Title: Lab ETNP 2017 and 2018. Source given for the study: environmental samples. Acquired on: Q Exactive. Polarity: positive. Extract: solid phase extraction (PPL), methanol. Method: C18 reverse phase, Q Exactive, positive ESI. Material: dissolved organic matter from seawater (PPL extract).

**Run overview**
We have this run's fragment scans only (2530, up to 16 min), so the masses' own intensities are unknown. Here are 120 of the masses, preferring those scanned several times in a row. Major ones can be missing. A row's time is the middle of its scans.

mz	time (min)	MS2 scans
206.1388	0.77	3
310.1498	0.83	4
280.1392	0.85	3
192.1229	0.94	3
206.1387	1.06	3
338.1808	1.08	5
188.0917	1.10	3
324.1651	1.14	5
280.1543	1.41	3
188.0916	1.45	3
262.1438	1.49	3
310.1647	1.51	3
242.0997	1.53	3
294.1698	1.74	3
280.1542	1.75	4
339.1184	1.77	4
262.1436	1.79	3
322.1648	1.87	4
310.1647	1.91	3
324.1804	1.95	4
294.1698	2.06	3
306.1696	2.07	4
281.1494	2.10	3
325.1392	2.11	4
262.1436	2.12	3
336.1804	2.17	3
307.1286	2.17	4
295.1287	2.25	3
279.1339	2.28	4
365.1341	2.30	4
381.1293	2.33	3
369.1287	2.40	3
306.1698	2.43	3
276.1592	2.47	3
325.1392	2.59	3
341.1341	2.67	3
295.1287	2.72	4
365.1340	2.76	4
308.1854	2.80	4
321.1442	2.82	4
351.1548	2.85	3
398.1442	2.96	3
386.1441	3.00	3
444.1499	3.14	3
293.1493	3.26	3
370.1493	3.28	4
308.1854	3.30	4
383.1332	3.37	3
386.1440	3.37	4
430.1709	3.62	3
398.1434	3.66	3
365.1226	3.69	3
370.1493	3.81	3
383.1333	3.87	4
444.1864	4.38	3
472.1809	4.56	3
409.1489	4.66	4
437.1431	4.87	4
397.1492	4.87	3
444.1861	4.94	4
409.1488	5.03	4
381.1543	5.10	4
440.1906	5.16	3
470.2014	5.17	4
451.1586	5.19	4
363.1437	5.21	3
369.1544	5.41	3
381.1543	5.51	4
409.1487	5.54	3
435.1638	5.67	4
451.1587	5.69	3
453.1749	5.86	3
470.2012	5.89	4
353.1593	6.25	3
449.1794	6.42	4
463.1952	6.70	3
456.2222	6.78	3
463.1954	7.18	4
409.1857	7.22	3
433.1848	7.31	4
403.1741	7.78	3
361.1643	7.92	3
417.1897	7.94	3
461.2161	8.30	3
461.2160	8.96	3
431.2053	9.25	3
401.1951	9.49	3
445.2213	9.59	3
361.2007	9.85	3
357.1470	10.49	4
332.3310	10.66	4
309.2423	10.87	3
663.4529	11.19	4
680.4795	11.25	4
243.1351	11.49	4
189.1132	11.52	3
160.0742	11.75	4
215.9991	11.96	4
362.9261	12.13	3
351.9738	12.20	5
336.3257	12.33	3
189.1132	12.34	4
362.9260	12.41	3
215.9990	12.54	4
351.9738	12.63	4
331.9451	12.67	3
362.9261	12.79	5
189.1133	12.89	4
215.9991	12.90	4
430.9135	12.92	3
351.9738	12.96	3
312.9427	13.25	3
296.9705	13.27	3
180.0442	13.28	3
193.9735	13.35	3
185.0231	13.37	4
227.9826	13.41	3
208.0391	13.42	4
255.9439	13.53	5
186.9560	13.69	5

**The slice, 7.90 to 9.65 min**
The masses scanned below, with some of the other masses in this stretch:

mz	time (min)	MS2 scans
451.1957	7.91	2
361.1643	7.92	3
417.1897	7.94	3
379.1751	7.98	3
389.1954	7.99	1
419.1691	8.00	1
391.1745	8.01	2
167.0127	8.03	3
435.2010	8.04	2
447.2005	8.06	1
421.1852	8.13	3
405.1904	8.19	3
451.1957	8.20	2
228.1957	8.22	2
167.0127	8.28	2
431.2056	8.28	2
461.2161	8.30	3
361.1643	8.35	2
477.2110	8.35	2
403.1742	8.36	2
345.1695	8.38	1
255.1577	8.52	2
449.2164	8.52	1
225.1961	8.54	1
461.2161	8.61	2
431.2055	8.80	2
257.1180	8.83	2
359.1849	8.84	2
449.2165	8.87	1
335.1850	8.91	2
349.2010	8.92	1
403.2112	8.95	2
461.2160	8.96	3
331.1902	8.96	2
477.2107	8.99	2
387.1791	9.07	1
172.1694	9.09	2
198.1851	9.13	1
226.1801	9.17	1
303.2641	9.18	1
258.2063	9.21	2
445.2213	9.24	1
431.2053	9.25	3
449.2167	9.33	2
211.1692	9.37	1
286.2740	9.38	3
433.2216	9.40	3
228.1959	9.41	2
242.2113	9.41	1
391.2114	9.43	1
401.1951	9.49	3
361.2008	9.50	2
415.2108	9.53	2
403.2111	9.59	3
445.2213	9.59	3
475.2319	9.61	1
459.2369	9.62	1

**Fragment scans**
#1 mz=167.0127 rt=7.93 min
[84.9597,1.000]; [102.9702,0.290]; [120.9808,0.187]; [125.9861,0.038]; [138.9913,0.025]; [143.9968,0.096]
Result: Reads as inorganic or metal-containing ion.

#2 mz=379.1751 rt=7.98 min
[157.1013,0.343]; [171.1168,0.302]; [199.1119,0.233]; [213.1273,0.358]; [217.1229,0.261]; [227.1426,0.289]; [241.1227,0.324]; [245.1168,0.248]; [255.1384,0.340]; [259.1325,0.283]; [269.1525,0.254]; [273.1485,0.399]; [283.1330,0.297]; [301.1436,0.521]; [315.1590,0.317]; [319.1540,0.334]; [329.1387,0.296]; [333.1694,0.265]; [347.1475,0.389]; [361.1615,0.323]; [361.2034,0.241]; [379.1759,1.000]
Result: C20H27O7+; most likely C20H26O7 as [M+H]+. No structure assigned.
Assigned peaks:
- 157.1013: C12H13+
- 171.1168: C13H15+
- 199.1119: C14H15O+
- 213.1273: C15H17O+
- 217.1229: C14H17O2+
- 227.1426: C16H19O+
- 241.1227: C16H17O2+
- 245.1168: C15H17O3+
- 255.1384: C17H19O2+
- 259.1325: C16H19O3+
- 273.1485: C17H21O3+
- 283.1330: C18H19O3+
- 301.1436: C18H21O4+
- 315.1590: C19H23O4+
- 319.1540: C18H23O5+
- 329.1387: C19H21O5+
- 333.1694: C19H25O5+
- 379.1759: C20H27O7+ precursor

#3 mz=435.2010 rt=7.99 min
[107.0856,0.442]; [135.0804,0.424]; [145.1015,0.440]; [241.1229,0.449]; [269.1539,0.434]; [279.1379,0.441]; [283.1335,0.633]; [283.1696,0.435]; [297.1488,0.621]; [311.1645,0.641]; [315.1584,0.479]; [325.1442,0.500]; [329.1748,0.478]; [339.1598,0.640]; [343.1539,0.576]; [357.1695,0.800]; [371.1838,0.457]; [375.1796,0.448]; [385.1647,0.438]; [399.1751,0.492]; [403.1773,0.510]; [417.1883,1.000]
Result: C23H31O8+; most likely C23H30O8 as [M+H]+. No structure assigned.
Assigned peaks:
- 107.0856: C8H11+
- 135.0804: C9H11O+
- 145.1015: C11H13+
- 241.1229: C16H17O2+
- 269.1539: C18H21O2+
- 283.1335: C18H19O3+
- 283.1696: C19H23O2+
- 297.1488: C19H21O3+
- 311.1645: C20H23O3+
- 315.1584: C19H23O4+
- 325.1442: C20H21O4+
- 329.1748: C20H25O4+
- 339.1598: C21H23O4+
- 343.1539: C20H23O5+
- 357.1695: C21H25O5+
- 375.1796: C21H27O6+
- 385.1647: C22H25O6+

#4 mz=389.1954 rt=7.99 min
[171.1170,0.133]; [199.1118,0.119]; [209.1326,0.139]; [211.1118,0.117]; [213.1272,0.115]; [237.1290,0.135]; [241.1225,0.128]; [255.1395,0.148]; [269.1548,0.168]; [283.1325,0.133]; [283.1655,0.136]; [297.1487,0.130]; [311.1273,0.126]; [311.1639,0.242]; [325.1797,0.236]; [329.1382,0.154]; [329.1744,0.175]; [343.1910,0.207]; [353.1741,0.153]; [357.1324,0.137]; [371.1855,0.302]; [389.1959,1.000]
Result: C22H29O6+; most likely C22H28O6 as [M+H]+. No structure assigned.
Assigned peaks:
- 171.1170: C13H15+
- 199.1118: C14H15O+
- 209.1326: C16H17+
- 211.1118: C15H15O+
- 213.1272: C15H17O+
- 241.1225: C16H17O2+
- 283.1325: C18H19O3+
- 297.1487: C19H21O3+
- 311.1273: C19H19O4+
- 311.1639: C20H23O3+
- 325.1797: C21H25O3+
- 329.1382: C19H21O5+
- 329.1744: C20H25O4+
- 343.1910: C21H27O4+
- 353.1741: C22H25O4+
- 371.1855: C22H27O5+
- 389.1959: C22H29O6+ precursor

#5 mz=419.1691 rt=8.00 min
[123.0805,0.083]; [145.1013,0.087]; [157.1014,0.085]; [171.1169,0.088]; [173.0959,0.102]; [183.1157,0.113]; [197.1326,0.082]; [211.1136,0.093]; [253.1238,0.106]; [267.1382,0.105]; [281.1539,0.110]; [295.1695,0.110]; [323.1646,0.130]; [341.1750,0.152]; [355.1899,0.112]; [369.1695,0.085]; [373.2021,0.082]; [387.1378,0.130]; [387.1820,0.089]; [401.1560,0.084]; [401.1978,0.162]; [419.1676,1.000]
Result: Tentative composition C20H28NaO8+. Another ion of the same compound would help confirm this.
Assigned peaks:
- 123.0805: C8H11O+
- 145.1013: C11H13+
- 157.1014: C12H13+
- 171.1169: C13H15+
- 173.0959: C12H13O+
- 197.1326: C15H17+
- 267.1382: C18H19O2+
- 281.1539: C19H21O2+
- 401.1560: C20H26NaO7+
- 419.1676: C20H28NaO8+ precursor

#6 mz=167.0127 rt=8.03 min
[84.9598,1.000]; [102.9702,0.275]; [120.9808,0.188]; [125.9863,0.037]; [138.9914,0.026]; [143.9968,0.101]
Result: Reads as inorganic or metal-containing ion.

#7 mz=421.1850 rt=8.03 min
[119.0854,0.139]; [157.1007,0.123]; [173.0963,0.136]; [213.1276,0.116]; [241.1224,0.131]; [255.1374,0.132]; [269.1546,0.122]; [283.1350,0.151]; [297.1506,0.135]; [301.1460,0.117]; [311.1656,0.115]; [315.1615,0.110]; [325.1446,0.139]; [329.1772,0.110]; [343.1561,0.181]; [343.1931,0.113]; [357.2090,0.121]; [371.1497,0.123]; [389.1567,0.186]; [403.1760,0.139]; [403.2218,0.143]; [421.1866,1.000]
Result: C22H29O8+; most likely C22H28O8 as [M+H]+. No structure assigned.
Assigned peaks:
- 119.0854: C9H11+
- 157.1007: C12H13+
- 173.0963: C12H13O+
- 213.1276: C15H17O+
- 241.1224: C16H17O2+
- 255.1374: C17H19O2+
- 325.1446: C20H21O4+
- 371.1497: C21H23O6+
- 403.1760: C22H27O7+
- 421.1866: C22H29O8+ precursor

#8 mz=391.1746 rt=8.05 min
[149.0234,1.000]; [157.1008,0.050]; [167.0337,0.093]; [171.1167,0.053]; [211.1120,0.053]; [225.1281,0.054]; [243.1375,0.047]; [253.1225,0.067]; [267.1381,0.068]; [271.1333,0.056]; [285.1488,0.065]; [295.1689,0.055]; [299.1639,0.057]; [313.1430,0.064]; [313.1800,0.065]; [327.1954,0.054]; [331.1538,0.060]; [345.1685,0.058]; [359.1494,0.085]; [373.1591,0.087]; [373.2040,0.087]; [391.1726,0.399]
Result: C21H27O7+; most likely C21H26O7 as [M+H]+. No structure assigned.
Assigned peaks:
- 149.0234: C8H5O3+
- 157.1008: C12H13+
- 167.0337: C8H7O4+
- 171.1167: C13H15+
- 211.1120: C15H15O+
- 225.1281: C16H17O+
- 243.1375: C16H19O2+
- 253.1225: C17H17O2+
- 267.1381: C18H19O2+
- 271.1333: C17H19O3+
- 285.1488: C18H21O3+
- 295.1689: C20H23O2+
- 299.1639: C19H23O3+
- 313.1430: C19H21O4+
- 313.1800: C20H25O3+
- 331.1538: C19H23O5+
- 345.1685: C20H25O5+
- 359.1494: C20H23O6+
- 391.1726: C21H27O7+ precursor

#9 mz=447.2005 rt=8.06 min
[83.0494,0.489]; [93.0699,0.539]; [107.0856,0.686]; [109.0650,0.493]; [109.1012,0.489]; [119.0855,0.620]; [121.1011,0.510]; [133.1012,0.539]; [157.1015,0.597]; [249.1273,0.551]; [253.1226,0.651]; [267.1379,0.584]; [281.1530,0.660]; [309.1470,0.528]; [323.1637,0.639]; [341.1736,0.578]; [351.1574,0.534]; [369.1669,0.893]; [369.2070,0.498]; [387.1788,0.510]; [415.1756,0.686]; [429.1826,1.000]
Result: Tentative composition C24H31O8+.
Assigned peaks:
- 83.0494: C5H7O+
- 93.0699: C7H9+
- 107.0856: C8H11+
- 109.0650: C7H9O+
- 109.1012: C8H13+
- 119.0855: C9H11+
- 121.1011: C9H13+
- 133.1012: C10H13+
- 157.1015: C12H13+
- 249.1273: C18H17O+
- 253.1226: C17H17O2+
- 267.1379: C18H19O2+
- 281.1530: C19H21O2+
- 323.1637: C21H23O3+
- 341.1736: C21H25O4+
- 369.2070: C23H29O4+
- 387.1788: C22H27O6+
- 415.1756: C23H27O7+

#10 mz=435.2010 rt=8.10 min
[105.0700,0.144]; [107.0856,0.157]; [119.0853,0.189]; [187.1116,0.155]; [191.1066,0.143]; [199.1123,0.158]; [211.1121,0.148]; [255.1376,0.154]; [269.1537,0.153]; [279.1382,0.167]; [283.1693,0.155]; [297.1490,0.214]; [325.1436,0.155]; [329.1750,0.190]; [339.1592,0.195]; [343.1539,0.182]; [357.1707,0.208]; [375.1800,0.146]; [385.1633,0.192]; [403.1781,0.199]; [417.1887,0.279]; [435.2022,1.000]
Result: C23H31O8+; most likely C23H30O8 as [M+H]+. No structure assigned.
Assigned peaks:
- 105.0700: C8H9+
- 107.0856: C8H11+
- 119.0853: C9H11+
- 187.1116: C13H15O+
- 191.1066: C12H15O2+
- 199.1123: C14H15O+
- 211.1121: C15H15O+
- 255.1376: C17H19O2+
- 269.1537: C18H21O2+
- 283.1693: C19H23O2+
- 297.1490: C19H21O3+
- 325.1436: C20H21O4+
- 329.1750: C20H25O4+
- 339.1592: C21H23O4+
- 343.1539: C20H23O5+
- 357.1707: C21H25O5+
- 375.1800: C21H27O6+
- 385.1633: C22H25O6+
- 435.2022: C23H31O8+ precursor

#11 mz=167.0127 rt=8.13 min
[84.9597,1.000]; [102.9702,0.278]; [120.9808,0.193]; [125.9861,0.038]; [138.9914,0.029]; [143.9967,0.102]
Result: Reads as inorganic or metal-containing ion.

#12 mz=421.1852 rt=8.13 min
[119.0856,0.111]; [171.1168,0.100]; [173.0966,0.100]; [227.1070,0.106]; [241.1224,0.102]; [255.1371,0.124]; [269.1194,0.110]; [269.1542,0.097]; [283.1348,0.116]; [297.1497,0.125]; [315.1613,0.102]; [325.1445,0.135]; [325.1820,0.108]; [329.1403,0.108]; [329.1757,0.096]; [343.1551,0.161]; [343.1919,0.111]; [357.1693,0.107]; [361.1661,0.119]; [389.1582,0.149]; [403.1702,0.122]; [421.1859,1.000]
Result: C22H29O8+; most likely C22H28O8 as [M+H]+. No structure assigned.
Assigned peaks:
- 119.0856: C9H11+
- 171.1168: C13H15+
- 173.0966: C12H13O+
- 227.1070: C15H15O2+
- 241.1224: C16H17O2+
- 255.1371: C17H19O2+
- 269.1542: C18H21O2+
- 325.1445: C20H21O4+
- 329.1757: C20H25O4+
- 343.1551: C20H23O5+
- 357.1693: C21H25O5+
- 389.1582: C21H25O7+
- 421.1859: C22H29O8+ precursor

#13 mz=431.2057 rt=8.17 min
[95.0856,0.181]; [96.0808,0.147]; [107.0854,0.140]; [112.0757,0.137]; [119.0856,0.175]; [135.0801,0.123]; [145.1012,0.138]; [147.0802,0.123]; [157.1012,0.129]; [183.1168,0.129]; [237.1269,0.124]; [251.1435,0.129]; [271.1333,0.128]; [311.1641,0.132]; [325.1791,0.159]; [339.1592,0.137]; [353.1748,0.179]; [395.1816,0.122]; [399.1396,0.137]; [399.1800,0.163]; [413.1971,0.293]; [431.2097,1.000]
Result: C24H31O7+; most likely C24H30O7 as [M+H]+. No structure assigned.
Candidates for C24H30O7 [M+H]+, with the chance of each:
- 0.31 COC(=O)C1CC23OC2C(=O)CCC3(C)C23OC2CC2(C)C(CCC24CCC(=O)O4)C13
- 0.08 COC(=O)C1CC2=COC(=O)CCC2(C)C23OC2CC2(C)C(CCC24CCC(=O)O4)C13
- 0.07 CC1OC2OC(=O)C3(C)CC4=C(CO)C5=C(CCC4(C)C(C1=O)C23)C(C)(C)OC(=O)C5
- 0.54 none of these
Assigned peaks:
- 95.0856: C7H11+
- 107.0854: C8H11+
- 119.0856: C9H11+
- 135.0801: C9H11O+
- 145.1012: C11H13+
- 147.0802: C10H11O+
- 157.1012: C12H13+
- 183.1168: C14H15+
- 237.1269: C17H17O+
- 251.1435: C18H19O+
- 271.1333: C17H19O3+
- 311.1641: C20H23O3+
- 325.1791: C21H25O3+
- 339.1592: C21H23O4+
- 353.1748: C22H25O4+
- 399.1800: C23H27O6+
- 413.1971: C24H29O6+
- 431.2097: C24H31O7+ precursor

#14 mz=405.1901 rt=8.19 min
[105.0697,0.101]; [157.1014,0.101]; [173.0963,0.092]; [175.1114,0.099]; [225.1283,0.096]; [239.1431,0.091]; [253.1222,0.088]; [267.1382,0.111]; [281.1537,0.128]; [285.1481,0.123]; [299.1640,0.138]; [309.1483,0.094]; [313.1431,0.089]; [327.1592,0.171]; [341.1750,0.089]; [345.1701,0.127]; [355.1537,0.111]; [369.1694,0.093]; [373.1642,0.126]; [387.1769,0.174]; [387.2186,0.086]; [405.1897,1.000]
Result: C22H29O7+; most likely C22H28O7 as [M+H]+. No structure assigned.
Assigned peaks:
- 105.0697: C8H9+
- 157.1014: C12H13+
- 173.0963: C12H13O+
- 175.1114: C12H15O+
- 225.1283: C16H17O+
- 239.1431: C17H19O+
- 253.1222: C17H17O2+
- 267.1382: C18H19O2+
- 281.1537: C19H21O2+
- 285.1481: C18H21O3+
- 299.1640: C19H23O3+
- 309.1483: C20H21O3+
- 313.1431: C19H21O4+
- 327.1592: C20H23O4+
- 341.1750: C21H25O4+
- 345.1701: C20H25O5+
- 355.1537: C21H23O5+
- 369.1694: C22H25O5+
- 373.1642: C21H25O6+
- 405.1897: C22H29O7+ precursor

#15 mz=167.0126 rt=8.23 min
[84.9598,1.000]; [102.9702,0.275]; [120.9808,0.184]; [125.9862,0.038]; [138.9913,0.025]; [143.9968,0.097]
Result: Reads as inorganic or metal-containing ion.

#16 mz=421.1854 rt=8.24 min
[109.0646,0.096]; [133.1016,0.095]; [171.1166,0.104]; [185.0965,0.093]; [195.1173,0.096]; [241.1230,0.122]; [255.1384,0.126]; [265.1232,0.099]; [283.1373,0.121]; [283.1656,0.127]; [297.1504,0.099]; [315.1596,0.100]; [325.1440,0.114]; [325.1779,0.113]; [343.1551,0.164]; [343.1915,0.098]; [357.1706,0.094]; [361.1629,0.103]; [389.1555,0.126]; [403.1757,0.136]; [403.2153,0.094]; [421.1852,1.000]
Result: C22H29O8+; most likely C22H28O8 as [M+H]+. No structure assigned.
Assigned peaks:
- 109.0646: C7H9O+
- 133.1016: C10H13+
- 171.1166: C13H15+
- 185.0965: C13H13O+
- 195.1173: C15H15+
- 241.1230: C16H17O2+
- 255.1384: C17H19O2+
- 315.1596: C19H23O4+
- 325.1440: C20H21O4+
- 343.1551: C20H23O5+
- 343.1915: C21H27O4+
- 357.1706: C21H25O5+
- 403.1757: C22H27O7+
- 421.1852: C22H29O8+ precursor

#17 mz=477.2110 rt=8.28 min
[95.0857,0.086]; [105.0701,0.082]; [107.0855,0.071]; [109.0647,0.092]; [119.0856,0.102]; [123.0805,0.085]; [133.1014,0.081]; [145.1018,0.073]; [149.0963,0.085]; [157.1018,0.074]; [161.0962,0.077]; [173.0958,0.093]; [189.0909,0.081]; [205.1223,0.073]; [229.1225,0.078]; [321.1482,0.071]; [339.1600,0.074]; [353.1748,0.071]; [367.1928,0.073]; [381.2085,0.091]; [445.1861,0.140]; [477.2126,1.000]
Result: Tentative composition C25H33O9+.
Assigned peaks:
- 95.0857: C7H11+
- 105.0701: C8H9+
- 107.0855: C8H11+
- 109.0647: C7H9O+
- 119.0856: C9H11+
- 123.0805: C8H11O+
- 133.1014: C10H13+
- 145.1018: C11H13+
- 149.0963: C10H13O+
- 157.1018: C12H13+
- 161.0962: C11H13O+
- 173.0958: C12H13O+
- 189.0909: C12H13O2+
- 205.1223: C13H17O2+
- 229.1225: C15H17O2+
- 339.1600: C21H23O4+
- 353.1748: C22H25O4+
- 445.1861: C24H29O8+
- 477.2126: C25H33O9+ precursor

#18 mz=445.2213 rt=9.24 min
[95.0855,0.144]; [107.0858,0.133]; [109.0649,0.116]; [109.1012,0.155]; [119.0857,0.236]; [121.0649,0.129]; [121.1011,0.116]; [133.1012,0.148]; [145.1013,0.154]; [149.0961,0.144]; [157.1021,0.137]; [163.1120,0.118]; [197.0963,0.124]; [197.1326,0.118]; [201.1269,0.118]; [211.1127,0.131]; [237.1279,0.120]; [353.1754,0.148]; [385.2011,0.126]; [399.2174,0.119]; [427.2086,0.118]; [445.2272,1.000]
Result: Composition C25H33O7+; not identified further.
Assigned peaks:
- 95.0855: C7H11+
- 107.0858: C8H11+
- 109.0649: C7H9O+
- 109.1012: C8H13+
- 119.0857: C9H11+
- 121.0649: C8H9O+
- 121.1011: C9H13+
- 133.1012: C10H13+
- 145.1013: C11H13+
- 149.0961: C10H13O+
- 157.1021: C12H13+
- 163.1120: C11H15O+
- 197.0963: C14H13O+
- 197.1326: C15H17+
- 201.1269: C14H17O+
- 237.1279: C17H17O+
- 353.1754: C22H25O4+
- 385.2011: C23H29O5+
- 399.2174: C24H31O5+
- 445.2272: C25H33O7+ precursor

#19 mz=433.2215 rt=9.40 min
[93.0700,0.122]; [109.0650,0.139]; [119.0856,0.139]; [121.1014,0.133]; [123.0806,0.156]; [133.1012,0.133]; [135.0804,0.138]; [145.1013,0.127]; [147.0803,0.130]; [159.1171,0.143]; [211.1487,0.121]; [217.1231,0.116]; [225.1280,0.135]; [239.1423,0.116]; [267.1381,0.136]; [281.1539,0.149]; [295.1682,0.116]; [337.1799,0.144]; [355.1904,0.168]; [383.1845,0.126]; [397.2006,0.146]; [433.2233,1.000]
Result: Composition C24H33O7+; not identified further.
Assigned peaks:
- 93.0700: C7H9+
- 109.0650: C7H9O+
- 119.0856: C9H11+
- 121.1014: C9H13+
- 123.0806: C8H11O+
- 133.1012: C10H13+
- 135.0804: C9H11O+
- 145.1013: C11H13+
- 147.0803: C10H11O+
- 159.1171: C12H15+
- 211.1487: C16H19+
- 217.1231: C14H17O2+
- 225.1280: C16H17O+
- 239.1423: C17H19O+
- 267.1381: C18H19O2+
- 281.1539: C19H21O2+
- 295.1682: C20H23O2+
- 337.1799: C22H25O3+
- 355.1904: C22H27O4+
- 383.1845: C23H27O5+
- 397.2006: C24H29O5+
- 433.2233: C24H33O7+ precursor

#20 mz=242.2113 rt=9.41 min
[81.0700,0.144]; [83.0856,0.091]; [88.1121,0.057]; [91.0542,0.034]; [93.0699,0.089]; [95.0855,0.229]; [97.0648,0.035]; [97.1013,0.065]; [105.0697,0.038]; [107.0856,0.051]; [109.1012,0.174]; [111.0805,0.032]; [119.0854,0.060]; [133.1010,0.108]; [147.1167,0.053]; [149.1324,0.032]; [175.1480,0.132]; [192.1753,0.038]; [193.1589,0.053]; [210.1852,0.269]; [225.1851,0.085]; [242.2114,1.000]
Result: Composition C14H28NO2+; not identified further.
Assigned peaks:
- 81.0700: C6H9+
- 83.0856: C6H11+
- 88.1121: C5H14N+
- 91.0542: C7H7+
- 93.0699: C7H9+
- 95.0855: C7H11+
- 97.0648: C6H9O+
- 97.1013: C7H13+
- 105.0697: C8H9+
- 107.0856: C8H11+
- 109.1012: C8H13+
- 111.0805: C7H11O+
- 119.0854: C9H11+
- 133.1010: C10H13+
- 147.1167: C11H15+
- 149.1324: C11H17+
- 175.1480: C13H19+
- 192.1753: C13H22N+
- 193.1589: C13H21O+
- 210.1852: C13H24NO+
- 225.1851: C14H25O2+
- 242.2114: C14H28NO2+ precursor

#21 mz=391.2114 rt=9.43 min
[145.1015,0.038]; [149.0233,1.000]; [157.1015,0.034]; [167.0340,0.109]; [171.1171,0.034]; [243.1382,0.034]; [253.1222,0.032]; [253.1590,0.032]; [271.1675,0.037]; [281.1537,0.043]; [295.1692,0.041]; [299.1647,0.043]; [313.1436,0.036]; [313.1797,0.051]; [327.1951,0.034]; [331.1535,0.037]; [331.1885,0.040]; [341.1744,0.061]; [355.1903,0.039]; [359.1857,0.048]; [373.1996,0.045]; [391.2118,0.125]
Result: Composition C22H31O6+; not identified further.
Assigned peaks:
- 149.0233: C8H5O3+
- 167.0340: C8H7O4+
- 281.1537: C19H21O2+
- 295.1692: C20H23O2+
- 299.1647: C19H23O3+
- 313.1797: C20H25O3+
- 341.1744: C21H25O4+
- 359.1857: C21H27O5+
- 373.1996: C22H29O5+
- 391.2118: C22H31O6+ precursor

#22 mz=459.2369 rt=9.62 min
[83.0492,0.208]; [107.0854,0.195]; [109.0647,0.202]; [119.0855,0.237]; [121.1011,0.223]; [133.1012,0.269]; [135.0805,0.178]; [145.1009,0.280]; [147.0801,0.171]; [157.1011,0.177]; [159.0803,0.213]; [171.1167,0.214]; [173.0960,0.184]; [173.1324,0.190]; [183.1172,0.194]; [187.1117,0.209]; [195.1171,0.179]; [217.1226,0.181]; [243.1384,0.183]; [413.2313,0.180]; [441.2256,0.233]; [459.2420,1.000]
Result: Composition C26H35O7+; not identified further.
Assigned peaks:
- 83.0492: C5H7O+
- 107.0854: C8H11+
- 109.0647: C7H9O+
- 119.0855: C9H11+
- 121.1011: C9H13+
- 133.1012: C10H13+
- 135.0805: C9H11O+
- 145.1009: C11H13+
- 147.0801: C10H11O+
- 157.1011: C12H13+
- 159.0803: C11H11O+
- 171.1167: C13H15+
- 173.0960: C12H13O+
- 173.1324: C13H17+
- 183.1172: C14H15+
- 187.1117: C13H15O+
- 195.1171: C15H15+
- 217.1226: C14H17O2+
- 243.1384: C16H19O2+
- 413.2313: C25H33O5+
- 441.2256: C26H33O6+
- 459.2420: C26H35O7+ precursor

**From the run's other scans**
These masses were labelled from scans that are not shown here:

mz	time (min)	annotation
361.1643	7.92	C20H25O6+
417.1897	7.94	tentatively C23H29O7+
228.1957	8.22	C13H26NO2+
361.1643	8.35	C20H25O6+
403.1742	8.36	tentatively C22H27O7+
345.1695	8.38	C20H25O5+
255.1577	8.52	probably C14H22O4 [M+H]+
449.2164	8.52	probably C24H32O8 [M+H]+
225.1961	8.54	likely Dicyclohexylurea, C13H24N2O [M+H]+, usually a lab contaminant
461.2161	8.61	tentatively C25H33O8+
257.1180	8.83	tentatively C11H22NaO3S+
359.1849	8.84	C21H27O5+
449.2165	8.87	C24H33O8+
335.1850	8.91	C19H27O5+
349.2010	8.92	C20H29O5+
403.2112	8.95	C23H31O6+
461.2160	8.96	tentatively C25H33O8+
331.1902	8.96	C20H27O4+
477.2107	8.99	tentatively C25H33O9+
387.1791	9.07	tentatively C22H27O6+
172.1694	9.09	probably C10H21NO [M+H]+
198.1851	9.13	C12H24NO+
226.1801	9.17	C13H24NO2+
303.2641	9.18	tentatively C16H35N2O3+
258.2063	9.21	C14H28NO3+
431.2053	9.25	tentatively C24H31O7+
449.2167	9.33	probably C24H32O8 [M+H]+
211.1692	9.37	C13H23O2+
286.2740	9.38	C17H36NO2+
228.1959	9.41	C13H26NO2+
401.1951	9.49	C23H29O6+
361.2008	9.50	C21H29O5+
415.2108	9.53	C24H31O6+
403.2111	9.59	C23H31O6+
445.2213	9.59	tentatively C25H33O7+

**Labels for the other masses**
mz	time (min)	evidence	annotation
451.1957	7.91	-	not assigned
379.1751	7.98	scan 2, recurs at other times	probably C20H26O7 [M+H]+ (perhaps background, or a peak's tail)
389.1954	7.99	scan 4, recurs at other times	probably C22H28O6 [M+H]+ (perhaps background, or a peak's tail)
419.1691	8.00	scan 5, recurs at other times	tentatively C20H28NaO8+ (perhaps background, or a peak's tail)
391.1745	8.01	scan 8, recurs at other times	probably C21H26O7 [M+H]+ (perhaps background, or a peak's tail)
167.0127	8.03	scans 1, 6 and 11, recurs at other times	probably an inorganic or metal-containing ion (perhaps background, or a peak's tail)
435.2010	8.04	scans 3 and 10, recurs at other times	probably C23H30O8 [M+H]+ (perhaps background, or a peak's tail)
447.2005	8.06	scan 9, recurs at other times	tentatively C24H31O8+ (perhaps background, or a peak's tail)
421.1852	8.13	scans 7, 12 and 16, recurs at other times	probably C22H28O8 [M+H]+ (perhaps background, or a peak's tail)
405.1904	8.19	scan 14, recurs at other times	probably C22H28O7 [M+H]+ (perhaps background, or a peak's tail)
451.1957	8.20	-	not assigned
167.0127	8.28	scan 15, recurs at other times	probably an inorganic or metal-containing ion (perhaps background, or a peak's tail)
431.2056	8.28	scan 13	probably C24H30O7 [M+H]+
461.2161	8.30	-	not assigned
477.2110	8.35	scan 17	tentatively C25H33O9+
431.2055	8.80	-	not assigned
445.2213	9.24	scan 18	C25H33O7+
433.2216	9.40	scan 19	C24H33O7+
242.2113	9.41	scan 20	C14H28NO2+
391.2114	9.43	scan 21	C22H31O6+
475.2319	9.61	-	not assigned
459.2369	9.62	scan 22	C26H35O7+